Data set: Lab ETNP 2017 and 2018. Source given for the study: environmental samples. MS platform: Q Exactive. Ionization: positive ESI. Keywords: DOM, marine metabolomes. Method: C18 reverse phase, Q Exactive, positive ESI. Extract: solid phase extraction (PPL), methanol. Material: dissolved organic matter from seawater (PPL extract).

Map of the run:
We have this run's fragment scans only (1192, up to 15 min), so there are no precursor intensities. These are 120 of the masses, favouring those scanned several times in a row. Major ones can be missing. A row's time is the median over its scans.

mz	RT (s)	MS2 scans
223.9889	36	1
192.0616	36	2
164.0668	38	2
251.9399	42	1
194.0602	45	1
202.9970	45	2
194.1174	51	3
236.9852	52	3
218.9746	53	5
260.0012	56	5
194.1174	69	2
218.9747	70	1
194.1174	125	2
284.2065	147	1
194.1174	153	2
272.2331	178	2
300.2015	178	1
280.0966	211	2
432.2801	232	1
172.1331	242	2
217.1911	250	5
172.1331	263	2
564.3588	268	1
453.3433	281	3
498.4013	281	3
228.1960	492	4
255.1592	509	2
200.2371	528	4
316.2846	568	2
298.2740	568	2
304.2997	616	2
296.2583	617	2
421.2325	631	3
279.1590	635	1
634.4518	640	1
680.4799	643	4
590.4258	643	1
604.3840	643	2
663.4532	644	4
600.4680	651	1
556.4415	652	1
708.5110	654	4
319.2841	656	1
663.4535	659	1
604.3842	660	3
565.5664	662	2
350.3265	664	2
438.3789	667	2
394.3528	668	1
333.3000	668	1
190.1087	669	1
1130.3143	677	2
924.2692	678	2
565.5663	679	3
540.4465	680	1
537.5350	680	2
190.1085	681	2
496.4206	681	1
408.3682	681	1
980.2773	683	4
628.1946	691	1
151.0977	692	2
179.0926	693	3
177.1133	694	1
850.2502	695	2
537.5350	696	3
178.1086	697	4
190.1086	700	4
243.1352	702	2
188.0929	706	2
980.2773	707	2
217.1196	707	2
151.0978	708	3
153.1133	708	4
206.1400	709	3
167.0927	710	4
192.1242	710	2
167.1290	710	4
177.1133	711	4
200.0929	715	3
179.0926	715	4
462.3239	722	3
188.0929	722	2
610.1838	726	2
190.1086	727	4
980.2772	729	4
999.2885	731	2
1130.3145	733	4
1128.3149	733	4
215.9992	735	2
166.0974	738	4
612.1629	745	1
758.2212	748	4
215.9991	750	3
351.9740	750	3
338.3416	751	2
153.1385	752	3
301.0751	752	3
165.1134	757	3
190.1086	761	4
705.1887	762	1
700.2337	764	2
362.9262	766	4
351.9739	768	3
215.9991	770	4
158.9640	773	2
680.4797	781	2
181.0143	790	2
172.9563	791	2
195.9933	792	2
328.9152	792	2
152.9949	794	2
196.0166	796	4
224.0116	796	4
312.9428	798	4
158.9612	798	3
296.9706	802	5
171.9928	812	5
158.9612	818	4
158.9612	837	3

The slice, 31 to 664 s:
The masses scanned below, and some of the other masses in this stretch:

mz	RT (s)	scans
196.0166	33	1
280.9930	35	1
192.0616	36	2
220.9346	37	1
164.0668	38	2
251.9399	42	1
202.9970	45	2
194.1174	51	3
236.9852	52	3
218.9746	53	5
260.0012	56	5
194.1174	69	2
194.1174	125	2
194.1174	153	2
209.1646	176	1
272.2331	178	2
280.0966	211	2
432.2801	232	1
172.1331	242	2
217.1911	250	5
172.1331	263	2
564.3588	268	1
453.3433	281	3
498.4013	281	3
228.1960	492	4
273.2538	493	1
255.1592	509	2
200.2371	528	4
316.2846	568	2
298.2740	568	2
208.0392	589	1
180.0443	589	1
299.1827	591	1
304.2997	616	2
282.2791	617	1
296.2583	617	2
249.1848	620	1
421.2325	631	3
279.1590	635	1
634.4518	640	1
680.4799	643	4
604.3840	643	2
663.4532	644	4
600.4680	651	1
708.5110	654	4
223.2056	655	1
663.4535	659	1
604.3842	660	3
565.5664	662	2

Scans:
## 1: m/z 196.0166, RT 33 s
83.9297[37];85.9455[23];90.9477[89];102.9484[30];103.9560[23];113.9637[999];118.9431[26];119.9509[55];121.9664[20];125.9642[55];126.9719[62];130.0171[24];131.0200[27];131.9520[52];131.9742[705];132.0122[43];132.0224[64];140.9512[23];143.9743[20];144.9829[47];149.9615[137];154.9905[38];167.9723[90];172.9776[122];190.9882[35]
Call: Likely inorganic or metal-containing ion. (p = 0.80)

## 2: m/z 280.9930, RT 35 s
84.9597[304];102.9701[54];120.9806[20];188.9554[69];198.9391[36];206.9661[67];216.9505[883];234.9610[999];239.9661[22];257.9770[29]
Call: Likely inorganic or metal-containing ion. (p = 0.80)

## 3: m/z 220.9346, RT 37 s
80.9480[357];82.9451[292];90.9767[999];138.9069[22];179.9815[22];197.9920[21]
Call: Likely inorganic or metal-containing ion. This scan alone may not settle the call. (p = 0.78)

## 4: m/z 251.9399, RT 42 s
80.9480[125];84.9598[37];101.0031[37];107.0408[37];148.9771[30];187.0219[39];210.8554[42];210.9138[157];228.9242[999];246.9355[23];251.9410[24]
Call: Likely inorganic or metal-containing ion. (p = 0.80)

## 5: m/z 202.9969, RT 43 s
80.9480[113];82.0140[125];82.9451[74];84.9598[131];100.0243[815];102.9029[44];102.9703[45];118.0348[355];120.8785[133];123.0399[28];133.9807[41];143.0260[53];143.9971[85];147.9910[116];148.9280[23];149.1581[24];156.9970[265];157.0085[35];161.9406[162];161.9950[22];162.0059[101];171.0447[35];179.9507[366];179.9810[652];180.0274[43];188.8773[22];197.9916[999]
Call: Reads as magnesium adduct ion (MgC4H7N2O4S+). (p = 0.50)

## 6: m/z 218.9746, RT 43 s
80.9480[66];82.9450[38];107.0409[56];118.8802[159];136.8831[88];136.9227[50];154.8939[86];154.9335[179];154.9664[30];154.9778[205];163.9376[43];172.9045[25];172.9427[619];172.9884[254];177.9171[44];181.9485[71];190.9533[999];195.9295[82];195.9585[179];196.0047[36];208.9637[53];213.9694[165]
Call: Likely inorganic or metal-containing ion. (p = 0.80)

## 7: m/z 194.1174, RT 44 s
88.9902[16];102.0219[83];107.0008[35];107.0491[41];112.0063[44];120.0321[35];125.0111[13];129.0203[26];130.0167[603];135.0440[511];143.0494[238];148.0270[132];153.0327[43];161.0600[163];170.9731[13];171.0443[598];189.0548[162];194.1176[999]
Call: The ion is C11H16NO2+. This scan alone may not settle the call. Much of the strong signal is not assigned to this ion.

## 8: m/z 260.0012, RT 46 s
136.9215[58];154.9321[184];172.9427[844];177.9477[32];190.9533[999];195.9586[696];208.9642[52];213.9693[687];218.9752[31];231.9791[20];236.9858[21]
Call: Likely inorganic or metal-containing ion. (p = 0.80)

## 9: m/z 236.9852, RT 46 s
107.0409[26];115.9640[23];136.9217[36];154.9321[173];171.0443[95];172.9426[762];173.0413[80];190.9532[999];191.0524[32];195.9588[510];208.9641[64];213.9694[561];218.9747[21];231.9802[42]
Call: Likely inorganic or metal-containing ion. (p = 0.80)

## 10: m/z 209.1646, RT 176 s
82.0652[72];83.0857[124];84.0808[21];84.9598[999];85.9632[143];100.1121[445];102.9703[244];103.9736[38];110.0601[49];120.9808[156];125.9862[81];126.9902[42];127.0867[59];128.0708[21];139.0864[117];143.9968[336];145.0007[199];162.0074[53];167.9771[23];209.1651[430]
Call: Tentative composition C12H21N2O+. This scan alone may not settle the call. Much of the strong signal is not assigned to this ion.

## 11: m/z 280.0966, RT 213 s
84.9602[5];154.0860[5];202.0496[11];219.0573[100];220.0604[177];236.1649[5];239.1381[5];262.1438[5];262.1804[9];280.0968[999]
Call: Reads as calcium adduct ion (CaC11H18N3O3+). (p = 0.67)

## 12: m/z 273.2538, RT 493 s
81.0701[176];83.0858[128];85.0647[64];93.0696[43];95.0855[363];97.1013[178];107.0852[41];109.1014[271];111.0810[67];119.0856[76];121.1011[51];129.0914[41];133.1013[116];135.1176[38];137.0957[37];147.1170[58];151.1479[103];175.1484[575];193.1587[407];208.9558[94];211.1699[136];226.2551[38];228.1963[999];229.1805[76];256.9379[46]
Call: Losses from the precursor: C2H7N to 228.1963. Low-mass fragments fit 151.1479 C11H19+, 109.1014 C8H13+, 97.1013 C7H13+, 95.0855 C7H11+, 85.0647 C5H9O+, 83.0858 C6H11+, 81.0701 C6H9+. Ranked ion formulas (unconfirmed): C15H33N2O2+ 0.10.

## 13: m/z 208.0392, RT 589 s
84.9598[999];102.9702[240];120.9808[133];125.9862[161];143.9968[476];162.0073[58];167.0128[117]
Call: Reads as calcium adduct ion (CaC7H10N3O2+). (p = 0.80)

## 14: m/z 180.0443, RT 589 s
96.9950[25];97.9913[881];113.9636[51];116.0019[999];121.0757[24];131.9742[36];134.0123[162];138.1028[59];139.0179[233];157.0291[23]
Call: Reads as calcium adduct ion (CaC6H10N3O+). (p = 0.79)

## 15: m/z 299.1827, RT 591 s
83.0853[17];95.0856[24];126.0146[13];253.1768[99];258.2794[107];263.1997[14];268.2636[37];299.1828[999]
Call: Tentative composition C14H28NaO5+. Another ion of the same compound would help confirm this.

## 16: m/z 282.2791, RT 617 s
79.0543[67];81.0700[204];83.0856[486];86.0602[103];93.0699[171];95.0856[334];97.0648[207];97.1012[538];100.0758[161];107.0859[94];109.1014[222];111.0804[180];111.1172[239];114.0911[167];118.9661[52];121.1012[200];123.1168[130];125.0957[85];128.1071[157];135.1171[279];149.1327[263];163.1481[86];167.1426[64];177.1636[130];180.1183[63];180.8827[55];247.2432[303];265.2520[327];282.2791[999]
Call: Tentatively the lipid FA 18:1 amide (C18H35NO, [M+H]+). (p = 0.52).
Peak assignments:
- 282.2791: C18H36NO+ (precursor)
- 265.2520: C18H33O+ loss of NH3
- 167.1426: C11H19O+
- 149.1327: C11H17+
- 135.1171: C10H15+
- 128.1071: C7H14NO+
- 125.0957: C8H13O+
- 123.1168: C9H15+
- 121.1012: C9H13+
- 114.0911: C6H12NO+
- 111.1172: C8H15+
- 111.0804: C7H11O+
- 109.1014: C8H13+
- 107.0859: C8H11+
- 100.0758: C5H10NO+
- 97.1012: C7H13+
- 97.0648: C6H9O+
- 95.0856: C7H11+
- 93.0699: C7H9+
- 86.0602: C4H8NO+
- 83.0856: C6H11+
- 81.0700: C6H9+
- 79.0543: C6H7+

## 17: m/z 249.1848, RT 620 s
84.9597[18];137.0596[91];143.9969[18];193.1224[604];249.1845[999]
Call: [M+H]+ of C16H24O2, probably 3',5'-Bis(tert-butyl)-4'-hydroxyacetophenone, CC(=O)c1cc(C(C)(C)C)c(O)c(C(C)(C)C)c1. (p = 0.79).
Peak assignments:
- 249.1845: C16H25O2+ (precursor)
- 193.1224: C12H17O2+ loss of C4H8
- 137.0596: C8H9O2+
Structure candidates for C16H24O2 [M+H]+, most likely first:
- 3',5'-Bis(tert-butyl)-4'-hydroxyacetophenone, CC(=O)c1cc(C(C)(C)C)c(O)c(C(C)(C)C)c1, p=0.79
- 1-(3,5-dibutyl-4-hydroxyphenyl)ethanone, CCCCc1cc(C(C)=O)cc(CCCC)c1O, p=0.05
- other, p=0.16

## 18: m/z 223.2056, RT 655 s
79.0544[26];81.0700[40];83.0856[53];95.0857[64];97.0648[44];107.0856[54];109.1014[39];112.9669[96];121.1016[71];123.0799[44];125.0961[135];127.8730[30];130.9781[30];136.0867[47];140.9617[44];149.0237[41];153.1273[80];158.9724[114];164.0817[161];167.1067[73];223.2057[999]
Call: C15H27O+; most likely C15H26O as [M+H]+. No structure assigned. (p = 0.92).
Peak assignments:
- 223.2057: C15H27O+ (precursor)
- 153.1273: C10H17O+ loss of C5H10
- 125.0961: C8H13O+ loss of C7H14
- 123.0799: C8H11O+
- 121.1016: C9H13+
- 109.1014: C8H13+
- 107.0856: C8H11+
- 97.0648: C6H9O+
- 95.0857: C7H11+
- 83.0856: C6H11+
- 81.0700: C6H9+
- 79.0544: C6H7+
Structure candidates for C15H26O [M+H]+, most likely first:
- 3-heptyl-5,5-dimethylcyclohex-2-en-1-one, CCCCCCCC1=CC(=O)CC(C)(C)C1, p=0.18
- other, p=0.82

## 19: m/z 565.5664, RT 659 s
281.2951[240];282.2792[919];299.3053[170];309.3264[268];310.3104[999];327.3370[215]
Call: [M+H]+ of C36H72N2O2; probably N-[2-(hexadecanoylamino)ethyl]octadecanamide, CCCCCCCCCCCCCCCCCC(=O)NCCNC(=O)CCCCCCCCCCCCCCC or a near isomer. (p = 0.73).
Peak assignments:
- 327.3370: C20H43N2O+
- 310.3104: C20H40NO+
- 309.3264: C20H41N2+
- 299.3053: C18H39N2O+
- 282.2792: C18H36NO+
- 281.2951: C18H37N2+

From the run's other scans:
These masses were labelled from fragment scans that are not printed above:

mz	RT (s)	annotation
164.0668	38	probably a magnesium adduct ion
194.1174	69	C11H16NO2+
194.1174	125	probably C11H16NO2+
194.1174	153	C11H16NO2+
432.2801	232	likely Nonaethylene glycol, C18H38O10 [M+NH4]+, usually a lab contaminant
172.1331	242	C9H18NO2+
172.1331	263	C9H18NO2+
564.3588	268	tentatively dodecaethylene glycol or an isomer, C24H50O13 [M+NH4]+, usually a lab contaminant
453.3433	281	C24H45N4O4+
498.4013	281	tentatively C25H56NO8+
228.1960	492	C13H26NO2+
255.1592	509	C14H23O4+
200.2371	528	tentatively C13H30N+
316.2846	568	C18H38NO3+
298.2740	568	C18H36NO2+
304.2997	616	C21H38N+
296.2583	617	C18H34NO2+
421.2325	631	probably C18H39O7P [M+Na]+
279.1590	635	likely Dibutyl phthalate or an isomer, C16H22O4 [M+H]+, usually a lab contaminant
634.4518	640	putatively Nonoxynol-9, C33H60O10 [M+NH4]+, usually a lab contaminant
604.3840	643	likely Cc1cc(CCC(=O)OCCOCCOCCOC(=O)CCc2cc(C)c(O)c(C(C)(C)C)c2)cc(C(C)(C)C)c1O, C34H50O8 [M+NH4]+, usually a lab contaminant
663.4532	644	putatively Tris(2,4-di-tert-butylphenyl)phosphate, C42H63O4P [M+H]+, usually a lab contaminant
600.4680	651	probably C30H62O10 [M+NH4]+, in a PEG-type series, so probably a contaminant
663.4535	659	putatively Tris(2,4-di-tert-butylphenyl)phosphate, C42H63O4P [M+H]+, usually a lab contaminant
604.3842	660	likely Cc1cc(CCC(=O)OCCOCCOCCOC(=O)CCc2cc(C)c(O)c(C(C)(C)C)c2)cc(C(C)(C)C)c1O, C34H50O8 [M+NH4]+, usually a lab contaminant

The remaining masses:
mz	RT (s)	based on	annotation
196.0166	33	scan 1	probably an inorganic or metal-containing ion
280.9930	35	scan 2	probably an inorganic or metal-containing ion
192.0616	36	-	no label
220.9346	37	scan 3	probably an inorganic or metal-containing ion
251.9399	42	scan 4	probably an inorganic or metal-containing ion
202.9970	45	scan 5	probably a magnesium adduct ion
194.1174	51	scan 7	probably C11H16NO2+ (the spectrum may be mixed)
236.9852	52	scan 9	probably an inorganic or metal-containing ion
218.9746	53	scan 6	probably an inorganic or metal-containing ion
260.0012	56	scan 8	probably an inorganic or metal-containing ion
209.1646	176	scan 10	tentatively C12H21N2O+ (the spectrum may be mixed)
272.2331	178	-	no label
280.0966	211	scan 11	probably a calcium adduct ion
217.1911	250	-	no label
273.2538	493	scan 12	no label
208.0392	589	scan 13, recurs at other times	probably a calcium adduct ion (perhaps background, or a peak's tail)
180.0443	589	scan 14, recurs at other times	probably a calcium adduct ion (perhaps background, or a peak's tail)
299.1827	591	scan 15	tentatively C14H28NaO5+
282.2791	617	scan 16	tentatively FA 18:1 amide, C18H35NO [M+H]+, usually a lab contaminant
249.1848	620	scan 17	likely 3',5'-Bis(tert-butyl)-4'-hydroxyacetophenone, C16H24O2 [M+H]+, usually a lab contaminant
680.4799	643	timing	probably [M+NH4]+ of the molecule that gives 663.4532 (putatively Tris(2,4-di-tert-butylphenyl)phosphate), usually a lab contaminant
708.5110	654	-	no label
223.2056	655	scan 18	probably C15H26O [M+H]+
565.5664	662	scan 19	likely N-[2-(hexadecanoylamino)ethyl]octadecanamide or an isomer, C36H72N2O2 [M+H]+, usually a lab contaminant

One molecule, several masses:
- At 644 s, 2 masses probably come from one molecule, putatively Tris(2,4-di-tert-butylphenyl)phosphate (C42H63O4P), usually a lab contaminant: 663.4532 [M+H]+ and 680.4799 [M+NH4]+.